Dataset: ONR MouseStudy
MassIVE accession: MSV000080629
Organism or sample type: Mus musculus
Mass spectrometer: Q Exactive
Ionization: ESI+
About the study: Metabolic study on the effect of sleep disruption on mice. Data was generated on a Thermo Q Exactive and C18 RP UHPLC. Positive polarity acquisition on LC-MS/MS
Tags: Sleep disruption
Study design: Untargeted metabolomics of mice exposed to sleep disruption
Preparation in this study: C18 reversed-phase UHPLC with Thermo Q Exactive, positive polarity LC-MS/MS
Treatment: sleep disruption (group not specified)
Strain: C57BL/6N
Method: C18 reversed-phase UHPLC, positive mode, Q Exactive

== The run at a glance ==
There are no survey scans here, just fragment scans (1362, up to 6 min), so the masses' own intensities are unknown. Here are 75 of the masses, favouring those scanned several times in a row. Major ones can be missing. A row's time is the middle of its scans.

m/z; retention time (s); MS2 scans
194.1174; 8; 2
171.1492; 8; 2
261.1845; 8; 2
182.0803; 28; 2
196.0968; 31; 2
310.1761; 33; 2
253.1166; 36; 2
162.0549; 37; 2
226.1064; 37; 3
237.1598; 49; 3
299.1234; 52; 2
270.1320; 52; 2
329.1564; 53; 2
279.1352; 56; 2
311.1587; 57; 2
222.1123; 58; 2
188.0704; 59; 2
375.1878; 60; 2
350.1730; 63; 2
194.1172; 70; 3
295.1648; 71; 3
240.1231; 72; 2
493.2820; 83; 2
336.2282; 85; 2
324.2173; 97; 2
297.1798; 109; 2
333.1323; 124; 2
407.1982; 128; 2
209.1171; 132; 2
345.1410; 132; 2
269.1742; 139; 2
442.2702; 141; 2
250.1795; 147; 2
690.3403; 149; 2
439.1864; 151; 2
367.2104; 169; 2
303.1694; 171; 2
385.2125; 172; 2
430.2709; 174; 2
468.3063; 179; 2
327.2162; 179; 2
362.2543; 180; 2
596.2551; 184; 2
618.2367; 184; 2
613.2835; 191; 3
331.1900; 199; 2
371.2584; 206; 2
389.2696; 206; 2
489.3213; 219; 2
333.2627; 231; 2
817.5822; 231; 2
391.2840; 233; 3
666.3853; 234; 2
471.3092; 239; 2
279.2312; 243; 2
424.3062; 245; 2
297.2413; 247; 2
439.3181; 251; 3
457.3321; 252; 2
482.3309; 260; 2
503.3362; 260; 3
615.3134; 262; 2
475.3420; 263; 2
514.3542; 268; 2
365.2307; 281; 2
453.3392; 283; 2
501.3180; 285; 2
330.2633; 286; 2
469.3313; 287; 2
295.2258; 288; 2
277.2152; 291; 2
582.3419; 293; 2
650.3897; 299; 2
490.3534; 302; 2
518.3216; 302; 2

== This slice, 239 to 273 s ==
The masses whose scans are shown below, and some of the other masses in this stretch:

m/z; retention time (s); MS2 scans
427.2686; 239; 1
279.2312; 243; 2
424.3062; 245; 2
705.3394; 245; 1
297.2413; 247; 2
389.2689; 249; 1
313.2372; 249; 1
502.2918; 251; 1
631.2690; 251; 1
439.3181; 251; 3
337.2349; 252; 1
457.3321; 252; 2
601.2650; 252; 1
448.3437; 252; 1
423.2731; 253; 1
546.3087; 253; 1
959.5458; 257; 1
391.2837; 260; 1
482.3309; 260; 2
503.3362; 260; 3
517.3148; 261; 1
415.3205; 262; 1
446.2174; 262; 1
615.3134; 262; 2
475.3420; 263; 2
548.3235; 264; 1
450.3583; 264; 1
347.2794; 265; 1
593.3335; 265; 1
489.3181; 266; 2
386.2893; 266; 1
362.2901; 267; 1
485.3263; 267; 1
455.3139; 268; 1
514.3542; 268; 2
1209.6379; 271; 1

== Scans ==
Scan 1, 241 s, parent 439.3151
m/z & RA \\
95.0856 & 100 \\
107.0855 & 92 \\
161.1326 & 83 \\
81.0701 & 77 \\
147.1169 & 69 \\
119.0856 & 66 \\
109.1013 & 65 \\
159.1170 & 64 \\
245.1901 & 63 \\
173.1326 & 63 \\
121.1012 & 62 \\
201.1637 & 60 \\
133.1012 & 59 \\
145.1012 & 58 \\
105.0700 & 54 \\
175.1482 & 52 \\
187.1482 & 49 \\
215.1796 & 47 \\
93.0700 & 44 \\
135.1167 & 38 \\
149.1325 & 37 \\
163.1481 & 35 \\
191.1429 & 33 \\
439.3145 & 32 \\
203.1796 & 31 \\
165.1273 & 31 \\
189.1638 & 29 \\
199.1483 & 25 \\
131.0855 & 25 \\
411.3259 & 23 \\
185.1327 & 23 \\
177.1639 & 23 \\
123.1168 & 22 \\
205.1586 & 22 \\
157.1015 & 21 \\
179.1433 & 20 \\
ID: Tentative composition C24H43N2O5+. This ion alone may not settle the call.
Peak formulas, by exact mass: 81.0701 C6H9+; 93.0700 C7H9+; 95.0856 C7H11+; 105.0700 C8H9+; 107.0855 C8H11+; 109.1013 C8H13+; 119.0856 C9H11+; 123.1168 C9H15+; 131.0855 C10H11+; 135.1167 C10H15+; 145.1012 C11H13+; 147.1169 C11H15+; 149.1325 C11H17+; 157.1015 C12H13+; 159.1170 C12H15+; 161.1326 C12H17+; 163.1481 C12H19+; 165.1273 C11H17O+; 173.1326 C13H17+; 175.1482 C13H19+; 177.1639 C13H21+; 179.1433 C12H19O+; 185.1327 C14H17+; 187.1482 C14H19+; 189.1638 C14H21+; 191.1429 C13H19O+; 199.1483 C15H19+; 201.1637 C15H21+; 203.1796 C15H23+; 205.1586 C14H21O+; 215.1796 C16H23+; 245.1901 C17H25O+; 439.3145 C24H43N2O5+ precursor

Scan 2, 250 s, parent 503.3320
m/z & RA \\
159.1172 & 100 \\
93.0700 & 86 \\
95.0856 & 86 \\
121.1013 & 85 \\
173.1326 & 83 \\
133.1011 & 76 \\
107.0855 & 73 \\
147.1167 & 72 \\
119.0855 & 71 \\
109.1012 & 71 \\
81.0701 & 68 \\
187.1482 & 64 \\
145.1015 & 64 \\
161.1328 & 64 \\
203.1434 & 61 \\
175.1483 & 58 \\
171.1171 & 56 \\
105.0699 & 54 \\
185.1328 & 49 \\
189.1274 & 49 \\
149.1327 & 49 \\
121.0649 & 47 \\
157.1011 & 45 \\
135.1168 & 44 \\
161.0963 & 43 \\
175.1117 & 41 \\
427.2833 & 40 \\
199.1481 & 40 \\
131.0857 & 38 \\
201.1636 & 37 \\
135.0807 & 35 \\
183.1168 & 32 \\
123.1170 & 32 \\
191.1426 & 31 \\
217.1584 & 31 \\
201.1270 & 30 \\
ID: Small ions: 173.1326 C13H17+, 171.1171 C13H15+, 161.1328 C12H17+, 159.1172 C12H15+, 157.1011 C12H13+, 149.1327 C11H17+, 147.1167 C11H15+, 145.1015 C11H13+, 135.1168 C10H15+, 131.0857 C10H11+, 123.1170 C9H15+, 119.0855 C9H11+, 109.1012 C8H13+, 107.0855 C8H11+, 105.0699 C8H9+, 95.0856 C7H11+, 93.0700 C7H9+, 81.0701 C6H9+. Formula candidates: C25H47N2O8+ 0.17. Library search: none.

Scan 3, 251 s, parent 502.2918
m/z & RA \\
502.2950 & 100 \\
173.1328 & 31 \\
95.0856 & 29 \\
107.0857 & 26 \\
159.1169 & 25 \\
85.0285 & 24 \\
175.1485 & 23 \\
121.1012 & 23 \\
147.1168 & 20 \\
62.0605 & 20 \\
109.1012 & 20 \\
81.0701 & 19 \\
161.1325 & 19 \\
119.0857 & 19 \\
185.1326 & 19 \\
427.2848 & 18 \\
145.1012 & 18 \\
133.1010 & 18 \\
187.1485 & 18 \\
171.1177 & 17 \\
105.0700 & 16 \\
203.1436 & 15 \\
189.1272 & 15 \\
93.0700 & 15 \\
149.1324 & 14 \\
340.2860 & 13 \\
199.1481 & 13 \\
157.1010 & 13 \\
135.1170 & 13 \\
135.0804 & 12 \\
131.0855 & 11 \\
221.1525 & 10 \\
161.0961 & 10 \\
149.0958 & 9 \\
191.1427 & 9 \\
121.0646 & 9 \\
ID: Ion C27H45NNaO4S+, likely [M+Na]+ of C27H45NO4S; structure open. This ion alone may not settle the call.
Peak formulas, by exact mass: 62.0605 C2H8NO+; 81.0701 C6H9+; 85.0285 C4H5O2+; 93.0700 C7H9+; 95.0856 C7H11+; 105.0700 C8H9+; 107.0857 C8H11+; 109.1012 C8H13+; 119.0857 C9H11+; 121.0646 C8H9O+; 131.0855 C10H11+; 135.0804 C9H11O+; 135.1170 C10H15+; 145.1012 C11H13+; 147.1168 C11H15+; 149.0958 C10H13O+; 149.1324 C11H17+; 157.1010 C12H13+; 159.1169 C12H15+; 161.0961 C11H13O+; 161.1325 C12H17+; 171.1177 C13H15+; 173.1328 C13H17+; 175.1485 C13H19+; 185.1326 C14H17+; 187.1485 C14H19+; 189.1272 C13H17O+; 191.1427 C13H19O+; 199.1481 C15H19+; 203.1436 C14H19O+; 340.2860 C20H38NO3+; 502.2950 C27H45NNaO4S+ precursor

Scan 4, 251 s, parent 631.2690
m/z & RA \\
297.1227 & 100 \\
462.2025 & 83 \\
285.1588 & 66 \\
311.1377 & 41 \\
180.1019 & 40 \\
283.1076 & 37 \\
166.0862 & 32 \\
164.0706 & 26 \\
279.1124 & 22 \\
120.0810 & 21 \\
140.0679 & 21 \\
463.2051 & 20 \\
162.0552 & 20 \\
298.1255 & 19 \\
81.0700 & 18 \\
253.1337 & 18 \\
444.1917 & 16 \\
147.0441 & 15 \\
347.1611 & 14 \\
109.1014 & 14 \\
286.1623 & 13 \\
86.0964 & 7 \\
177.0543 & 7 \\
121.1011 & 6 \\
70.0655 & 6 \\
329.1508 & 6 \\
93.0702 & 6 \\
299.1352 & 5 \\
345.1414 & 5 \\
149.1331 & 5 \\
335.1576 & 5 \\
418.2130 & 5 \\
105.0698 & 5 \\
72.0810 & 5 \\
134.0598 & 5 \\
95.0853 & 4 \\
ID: Small ions: 149.1331 C11H17+, 120.0810 C8H10N+, 109.1014 C8H13+, 93.0702 C7H9+, 86.0964 C5H12N+, 81.0700 C6H9+, 70.0655 C4H8N+. Possible markers: 120.0810 (phenylalanine immonium). No formula scored well. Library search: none.

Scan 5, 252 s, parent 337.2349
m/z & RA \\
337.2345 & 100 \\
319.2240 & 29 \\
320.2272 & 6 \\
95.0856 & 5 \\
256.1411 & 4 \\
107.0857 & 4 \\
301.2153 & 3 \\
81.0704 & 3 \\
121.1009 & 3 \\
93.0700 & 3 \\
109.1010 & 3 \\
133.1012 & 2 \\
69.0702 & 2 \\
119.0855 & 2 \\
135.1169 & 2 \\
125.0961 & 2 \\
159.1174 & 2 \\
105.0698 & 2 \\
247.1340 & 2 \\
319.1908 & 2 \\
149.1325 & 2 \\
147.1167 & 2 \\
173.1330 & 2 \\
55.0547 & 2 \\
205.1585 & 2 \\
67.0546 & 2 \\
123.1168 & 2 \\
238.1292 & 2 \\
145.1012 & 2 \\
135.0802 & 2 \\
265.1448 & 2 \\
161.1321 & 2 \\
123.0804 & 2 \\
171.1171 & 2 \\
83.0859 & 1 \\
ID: Ion C18H34NaO4+, likely [M+Na]+ of C18H34O4; structure open.
Peak formulas, by exact mass: 55.0547 C4H7+; 67.0546 C5H7+; 69.0702 C5H9+; 81.0704 C6H9+; 83.0859 C6H11+; 93.0700 C7H9+; 95.0856 C7H11+; 105.0698 C8H9+; 107.0857 C8H11+; 109.1010 C8H13+; 119.0855 C9H11+; 123.0804 C8H11O+; 123.1168 C9H15+; 125.0961 C8H13O+; 135.0802 C9H11O+; 135.1169 C10H15+; 145.1012 C11H13+; 147.1167 C11H15+; 149.1325 C11H17+; 159.1174 C12H15+; 161.1321 C12H17+; 171.1171 C13H15+; 173.1330 C13H17+; 319.2240 C18H32NaO3+; 337.2345 C18H34NaO4+ precursor

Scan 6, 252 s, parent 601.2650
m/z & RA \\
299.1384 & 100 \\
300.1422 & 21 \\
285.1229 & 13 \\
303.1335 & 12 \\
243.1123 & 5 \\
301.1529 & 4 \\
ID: The ion is C33H37N4O7+. Likely class: Tetrapyrroles and derivatives.
Peak formulas, by exact mass: 243.1123 C14H15N2O2+; 285.1229 C16H17N2O3+; 299.1384 C17H19N2O3+; 303.1335 C16H19N2O4+

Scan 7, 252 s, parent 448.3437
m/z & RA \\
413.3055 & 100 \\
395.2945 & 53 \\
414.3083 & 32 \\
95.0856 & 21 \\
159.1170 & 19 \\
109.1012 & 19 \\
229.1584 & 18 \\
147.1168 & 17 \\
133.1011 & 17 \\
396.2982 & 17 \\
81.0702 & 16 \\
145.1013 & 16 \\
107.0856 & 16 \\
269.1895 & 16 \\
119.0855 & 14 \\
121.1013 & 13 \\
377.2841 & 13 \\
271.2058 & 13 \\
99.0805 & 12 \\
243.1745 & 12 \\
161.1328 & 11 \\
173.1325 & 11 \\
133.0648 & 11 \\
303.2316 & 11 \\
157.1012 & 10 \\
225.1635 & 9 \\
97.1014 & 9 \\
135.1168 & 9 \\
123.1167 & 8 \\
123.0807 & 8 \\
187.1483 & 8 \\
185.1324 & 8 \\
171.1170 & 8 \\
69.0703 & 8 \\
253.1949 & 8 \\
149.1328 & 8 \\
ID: [M+NH4]+ of C27H42O4; a weak lead is CC(CCCC(C)C1CCC2C3C(O)CC4=CC(=O)CCC4(C)C3CCC12C)C(=O)O or something close to it. Likely class: Steroids and steroid derivatives.
Candidates for C27H42O4 [M+NH4]+, with the chance of each: CC(CCCC(C)C1CCC2C3C(O)CC4=CC(=O)CCC4(C)C3CCC12C)C(=O)O 0.28; something else 0.72
Peak formulas, by exact mass: 69.0703 C5H9+; 81.0702 C6H9+; 95.0856 C7H11+; 97.1014 C7H13+; 99.0805 C6H11O+; 107.0856 C8H11+; 109.1012 C8H13+; 119.0855 C9H11+; 123.0807 C8H11O+; 123.1167 C9H15+; 133.0648 C9H9O+; 135.1168 C10H15+; 145.1013 C11H13+; 147.1168 C11H15+; 149.1328 C11H17+; 157.1012 C12H13+; 159.1170 C12H15+; 161.1328 C12H17+; 171.1170 C13H15+; 173.1325 C13H17+; 185.1324 C14H17+; 187.1483 C14H19+; 225.1635 C17H21+; 229.1584 C16H21O+; 243.1745 C17H23O+; 271.2058 C19H27O+; 303.2316 C20H31O2+; 377.2841 C27H37O+; 395.2945 C27H39O2+; 413.3055 C27H41O3+

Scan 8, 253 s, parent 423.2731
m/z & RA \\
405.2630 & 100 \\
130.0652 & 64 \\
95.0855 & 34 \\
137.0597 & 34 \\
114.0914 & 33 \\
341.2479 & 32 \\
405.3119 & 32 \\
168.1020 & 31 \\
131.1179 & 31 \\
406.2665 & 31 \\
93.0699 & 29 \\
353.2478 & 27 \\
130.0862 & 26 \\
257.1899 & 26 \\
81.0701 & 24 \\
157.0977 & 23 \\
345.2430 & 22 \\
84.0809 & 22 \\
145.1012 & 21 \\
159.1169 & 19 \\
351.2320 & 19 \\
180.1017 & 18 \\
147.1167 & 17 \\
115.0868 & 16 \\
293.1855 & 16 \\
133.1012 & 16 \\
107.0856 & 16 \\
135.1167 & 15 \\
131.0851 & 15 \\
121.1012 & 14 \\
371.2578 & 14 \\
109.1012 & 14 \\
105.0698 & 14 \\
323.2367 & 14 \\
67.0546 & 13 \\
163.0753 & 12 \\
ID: Losses from the precursor: H2O to 405.2630. Small ions: 159.1169 C12H15+, 147.1167 C11H15+, 145.1012 C11H13+, 135.1167 C10H15+, 131.0851 C10H11+, 130.0652 C9H8N+, 115.0868 C5H11N2O+, 109.1012 C8H13+, 107.0856 C8H11+, 105.0698 C8H9+, 95.0855 C7H11+, 93.0699 C7H9+, 84.0809 C5H10N+, 81.0701 C6H9+, 67.0546 C5H7+. Possible markers: 130.0652 (indole methylene), 84.0809 (lysine or pipecolate immonium). Formula candidates: C25H35N4O2+ 0.10. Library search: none.

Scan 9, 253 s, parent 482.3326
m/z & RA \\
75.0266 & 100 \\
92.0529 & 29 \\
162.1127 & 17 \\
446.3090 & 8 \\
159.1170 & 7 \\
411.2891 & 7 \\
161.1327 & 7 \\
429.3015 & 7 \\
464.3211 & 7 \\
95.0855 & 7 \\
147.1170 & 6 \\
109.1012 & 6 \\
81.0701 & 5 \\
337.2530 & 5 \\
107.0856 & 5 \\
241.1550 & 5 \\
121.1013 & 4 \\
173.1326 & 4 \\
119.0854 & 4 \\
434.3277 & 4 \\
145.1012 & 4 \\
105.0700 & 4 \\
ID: [M+H]+ of C27H47NO4S; best candidate, uncertain: CSCCNC(=O)CCC(C)C1CCC2C3C(O)C(O)C4CC(O)CCC4(C)C3CCC12C. Likely class: Steroids and steroid derivatives.
Candidates for C27H47NO4S [M+H]+, with the chance of each: CSCCNC(=O)CCC(C)C1CCC2C3C(O)C(O)C4CC(O)CCC4(C)C3CCC12C 0.55; CSCCNC(=O)CCC(C)C1CCC2C3C(O)CC4CC(O)CCC4(C)C3CC(O)C12C 0.17; something else 0.28
Peak formulas, by exact mass: 75.0266 C3H7S+; 81.0701 C6H9+; 92.0529 C3H10NS+; 95.0855 C7H11+; 105.0700 C8H9+; 107.0856 C8H11+; 109.1012 C8H13+; 119.0854 C9H11+; 145.1012 C11H13+; 147.1170 C11H15+; 159.1170 C12H15+; 161.1327 C12H17+; 162.1127 C7H16NO3+; 173.1326 C13H17+; 337.2530 C24H33O+; 429.3015 C24H45O4S+; 434.3277 C26H44NO4+; 446.3090 C27H44NO2S+; 464.3211 C27H46NO3S+

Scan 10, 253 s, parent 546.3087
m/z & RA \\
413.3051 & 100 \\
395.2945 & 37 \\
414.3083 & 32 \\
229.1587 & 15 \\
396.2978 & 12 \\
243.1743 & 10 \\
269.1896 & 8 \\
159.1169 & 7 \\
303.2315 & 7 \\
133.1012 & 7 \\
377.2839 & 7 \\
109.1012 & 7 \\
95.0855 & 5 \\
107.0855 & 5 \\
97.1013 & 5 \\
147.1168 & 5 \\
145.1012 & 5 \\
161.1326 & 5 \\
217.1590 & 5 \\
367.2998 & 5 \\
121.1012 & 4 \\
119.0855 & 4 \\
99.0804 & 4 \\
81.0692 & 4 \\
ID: Tentative composition C27H48NO8S+.

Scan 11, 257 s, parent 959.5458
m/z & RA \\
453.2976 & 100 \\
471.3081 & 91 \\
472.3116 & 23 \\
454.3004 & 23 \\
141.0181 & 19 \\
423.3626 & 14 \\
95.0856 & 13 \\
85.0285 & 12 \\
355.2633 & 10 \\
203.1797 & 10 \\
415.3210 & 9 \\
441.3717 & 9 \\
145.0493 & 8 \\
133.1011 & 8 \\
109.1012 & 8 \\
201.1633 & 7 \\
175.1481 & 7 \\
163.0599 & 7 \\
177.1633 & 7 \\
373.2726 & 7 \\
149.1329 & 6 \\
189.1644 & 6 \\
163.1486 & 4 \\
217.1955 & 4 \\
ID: Small ions: 149.1329 C11H17+, 109.1012 C8H13+, 95.0856 C7H11+, 85.0285 C4H5O2+. No formula scored well. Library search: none.

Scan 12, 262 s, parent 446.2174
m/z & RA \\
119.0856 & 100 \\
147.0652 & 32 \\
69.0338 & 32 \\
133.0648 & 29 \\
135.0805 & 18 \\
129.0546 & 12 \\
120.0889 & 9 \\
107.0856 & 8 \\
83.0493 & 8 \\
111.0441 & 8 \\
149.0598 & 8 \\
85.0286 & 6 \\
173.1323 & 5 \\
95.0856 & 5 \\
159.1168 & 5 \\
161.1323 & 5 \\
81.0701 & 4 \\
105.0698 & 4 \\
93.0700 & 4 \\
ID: Formula candidates: C24H32NO7+ 0.51. The first would be C24H28O7 as [M+NH4]+. Assuming C24H32NO7+: peaks explained: 173.1323 C13H17+, 161.1323 C12H17+, 159.1168 C12H15+, 149.0598 C9H9O2+, 147.0652 C6H11O4+, 135.0805 C9H11O+, 133.0648 C9H9O+, 129.0546 C6H9O3+, 119.0856 C9H11+, 111.0441 C6H7O2+, 107.0856 C8H11+, 105.0698 C8H9+, 95.0856 C7H11+, 93.0700 C7H9+, 85.0286 C4H5O2+, 83.0493 C5H7O+, 81.0701 C6H9+, 69.0338 C4H5O+. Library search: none.

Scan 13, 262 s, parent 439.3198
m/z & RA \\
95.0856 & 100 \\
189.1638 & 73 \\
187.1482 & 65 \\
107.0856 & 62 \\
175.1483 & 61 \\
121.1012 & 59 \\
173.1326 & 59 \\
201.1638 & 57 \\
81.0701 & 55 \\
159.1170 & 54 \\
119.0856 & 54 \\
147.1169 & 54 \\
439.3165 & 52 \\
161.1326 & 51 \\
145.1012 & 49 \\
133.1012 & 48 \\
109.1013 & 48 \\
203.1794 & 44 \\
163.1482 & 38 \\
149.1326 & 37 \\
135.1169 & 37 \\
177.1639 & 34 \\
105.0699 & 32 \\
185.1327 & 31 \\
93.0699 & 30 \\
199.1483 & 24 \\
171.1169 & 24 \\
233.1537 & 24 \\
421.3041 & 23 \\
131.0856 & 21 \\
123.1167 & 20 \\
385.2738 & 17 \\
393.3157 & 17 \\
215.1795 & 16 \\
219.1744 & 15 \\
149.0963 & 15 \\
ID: Losses from the precursor: CH2O2 to 393.3157. Formula candidates: C29H43O3+ 0.87. Assuming C29H43O3+: fragment formulas: 393.3157 C28H41O+, 385.2738 C25H37O3+, 233.1537 C15H21O2+, 219.1744 C15H23O+, 215.1795 C16H23+, 203.1794 C15H23+, 201.1638 C15H21+, 199.1483 C15H19+, 189.1638 C14H21+, 187.1482 C14H19+, 185.1327 C14H17+, 177.1639 C13H21+, 175.1483 C13H19+, 173.1326 C13H17+, 171.1169 C13H15+, 163.1482 C12H19+, 161.1326 C12H17+, 159.1170 C12H15+, 149.1326 C11H17+, 149.0963 C10H13O+, 147.1169 C11H15+, 145.1012 C11H13+, 135.1169 C10H15+, 131.0856 C10H11+, 123.1167 C9H15+, 119.0856 C9H11+, 109.1013 C8H13+, 107.0856 C8H11+, 105.0699 C8H9+, 95.0856 C7H11+, 93.0699 C7H9+, 81.0701 C6H9+. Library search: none.

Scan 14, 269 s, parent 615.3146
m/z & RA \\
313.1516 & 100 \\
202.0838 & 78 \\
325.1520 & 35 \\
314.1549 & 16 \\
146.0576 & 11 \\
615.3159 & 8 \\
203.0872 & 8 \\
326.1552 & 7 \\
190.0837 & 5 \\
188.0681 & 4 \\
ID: [M+Na]+ of C33H44N4O6, probably Urobilinogen, CCC1=C(C)C(Cc2[nH]c(Cc3[nH]c(CC4NC(=O)C(C)=C4CC)c(C)c3CCC(=O)O)c(CCC(=O)O)c2C)NC1=O.
Candidates for C33H44N4O6 [M+Na]+, with the chance of each: Urobilinogen, CCC1=C(C)C(Cc2[nH]c(Cc3[nH]c(CC4NC(=O)C(C)=C4CC)c(C)c3CCC(=O)O)c(CCC(=O)O)c2C)NC1=O 0.73; CCC1=C(C)C(Cc2[nH]c(Cc3[nH]c(CC4NC(=O)C(CC)=C4C)c(C)c3CCC(=O)O)c(CCC(=O)O)c2C)NC1=O 0.08; something else 0.19
Peak formulas, by exact mass: 146.0576 C7H9NNaO+; 188.0681 C9H11NNaO2+; 190.0837 C9H13NNaO2+; 202.0838 C10H13NNaO2+; 615.3159 C33H44N4NaO6+ precursor

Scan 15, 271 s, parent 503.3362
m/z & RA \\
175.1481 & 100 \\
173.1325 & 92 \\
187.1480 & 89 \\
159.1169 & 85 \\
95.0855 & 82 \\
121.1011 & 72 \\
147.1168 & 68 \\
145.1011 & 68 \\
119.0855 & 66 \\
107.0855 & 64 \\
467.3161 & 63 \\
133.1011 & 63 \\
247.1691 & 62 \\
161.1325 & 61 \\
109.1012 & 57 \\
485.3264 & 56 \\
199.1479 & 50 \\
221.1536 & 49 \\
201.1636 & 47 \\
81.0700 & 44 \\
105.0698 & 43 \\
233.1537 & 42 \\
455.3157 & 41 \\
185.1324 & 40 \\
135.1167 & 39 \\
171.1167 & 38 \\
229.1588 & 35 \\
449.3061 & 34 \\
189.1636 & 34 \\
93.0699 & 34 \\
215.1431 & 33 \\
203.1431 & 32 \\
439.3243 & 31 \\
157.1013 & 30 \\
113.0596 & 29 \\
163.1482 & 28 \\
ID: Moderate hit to ilexgeninA, CC1CCC2(C(=O)O)CCC3(C)C(=CCC4C5(C)CCC(O)C(C)(C(=O)O)C5CCC43C)C2C1(C)O; C30H46O6 as [M+H]+. The formula is firmer than the structure. Compound class: Lipids and lipid-like molecules > Prenol lipids.
Peak formulas, by exact mass: 81.0700 C6H9+; 93.0699 C7H9+; 95.0855 C7H11+; 105.0698 C8H9+; 107.0855 C8H11+; 109.1012 C8H13+; 119.0855 C9H11+; 135.1167 C10H15+; 145.1011 C11H13+; 147.1168 C11H15+; 157.1013 C12H13+; 159.1169 C12H15+; 161.1325 C12H17+; 163.1482 C12H19+; 171.1167 C13H15+; 173.1325 C13H17+; 175.1481 C13H19+; 185.1324 C14H17+; 187.1480 C14H19+; 189.1636 C14H21+; 199.1479 C15H19+; 201.1636 C15H21+; 221.1536 C14H21O2+; 247.1691 C16H23O2+; 467.3161 C30H43O4+; 485.3264 C30H45O5+

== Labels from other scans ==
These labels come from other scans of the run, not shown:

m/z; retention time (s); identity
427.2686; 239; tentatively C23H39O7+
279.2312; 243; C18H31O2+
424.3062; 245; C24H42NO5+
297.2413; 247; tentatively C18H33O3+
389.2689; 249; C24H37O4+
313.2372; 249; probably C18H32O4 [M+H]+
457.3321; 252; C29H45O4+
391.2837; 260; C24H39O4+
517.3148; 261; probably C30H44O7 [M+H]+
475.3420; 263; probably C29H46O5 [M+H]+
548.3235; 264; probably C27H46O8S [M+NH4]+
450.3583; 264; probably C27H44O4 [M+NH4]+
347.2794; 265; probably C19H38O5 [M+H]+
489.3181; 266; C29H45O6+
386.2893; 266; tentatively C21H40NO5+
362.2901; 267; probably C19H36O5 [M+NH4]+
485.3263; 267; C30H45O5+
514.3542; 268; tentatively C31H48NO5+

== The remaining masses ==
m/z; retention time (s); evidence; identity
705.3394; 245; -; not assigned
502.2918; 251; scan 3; probably C27H45NO4S [M+Na]+
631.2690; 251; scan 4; not assigned
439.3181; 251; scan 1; tentatively C24H43N2O5+
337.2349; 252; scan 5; probably C18H34O4 [M+Na]+
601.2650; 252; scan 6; C33H37N4O7+
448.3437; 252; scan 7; tentatively CC(CCCC(C)C1CCC2C3C(O)CC4=CC(=O)CCC4(C)C3CCC12C)C(=O)O or an isomer, C27H42O4 [M+NH4]+
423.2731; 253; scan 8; not assigned
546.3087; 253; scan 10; tentatively C27H48NO8S+
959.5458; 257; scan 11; not assigned
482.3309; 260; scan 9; tentatively CSCCNC(=O)CCC(C)C1CCC2C3C(O)C(O)C4CC(O)CCC4(C)C3CCC12C, C27H47NO4S [M+H]+
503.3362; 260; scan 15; tentatively ilexgeninA or an isomer, C30H46O6 [M+H]+
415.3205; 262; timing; probably [M+H-H2O]+ of the molecule that gives 450.3583 (C27H44O4)
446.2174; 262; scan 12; not assigned
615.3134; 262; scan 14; likely Urobilinogen, C33H44N4O6 [M+Na]+
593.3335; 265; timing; probably [M+H]+ of the molecule that gives 615.3134 (likely Urobilinogen)
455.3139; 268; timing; probably [M+Na]+ of the molecule that gives 450.3583 (C27H44O4)
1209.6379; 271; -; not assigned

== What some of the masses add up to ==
- At 262 s, 2 masses probably come from one molecule, likely Urobilinogen (C33H44N4O6): 615.3134 [M+Na]+ and 593.3335 [M+H]+.
- At 264 s, 3 masses probably come from one molecule, C27H44O4: 450.3583 [M+NH4]+, 455.3139 [M+Na]+ and 415.3205 [M+H-H2O]+.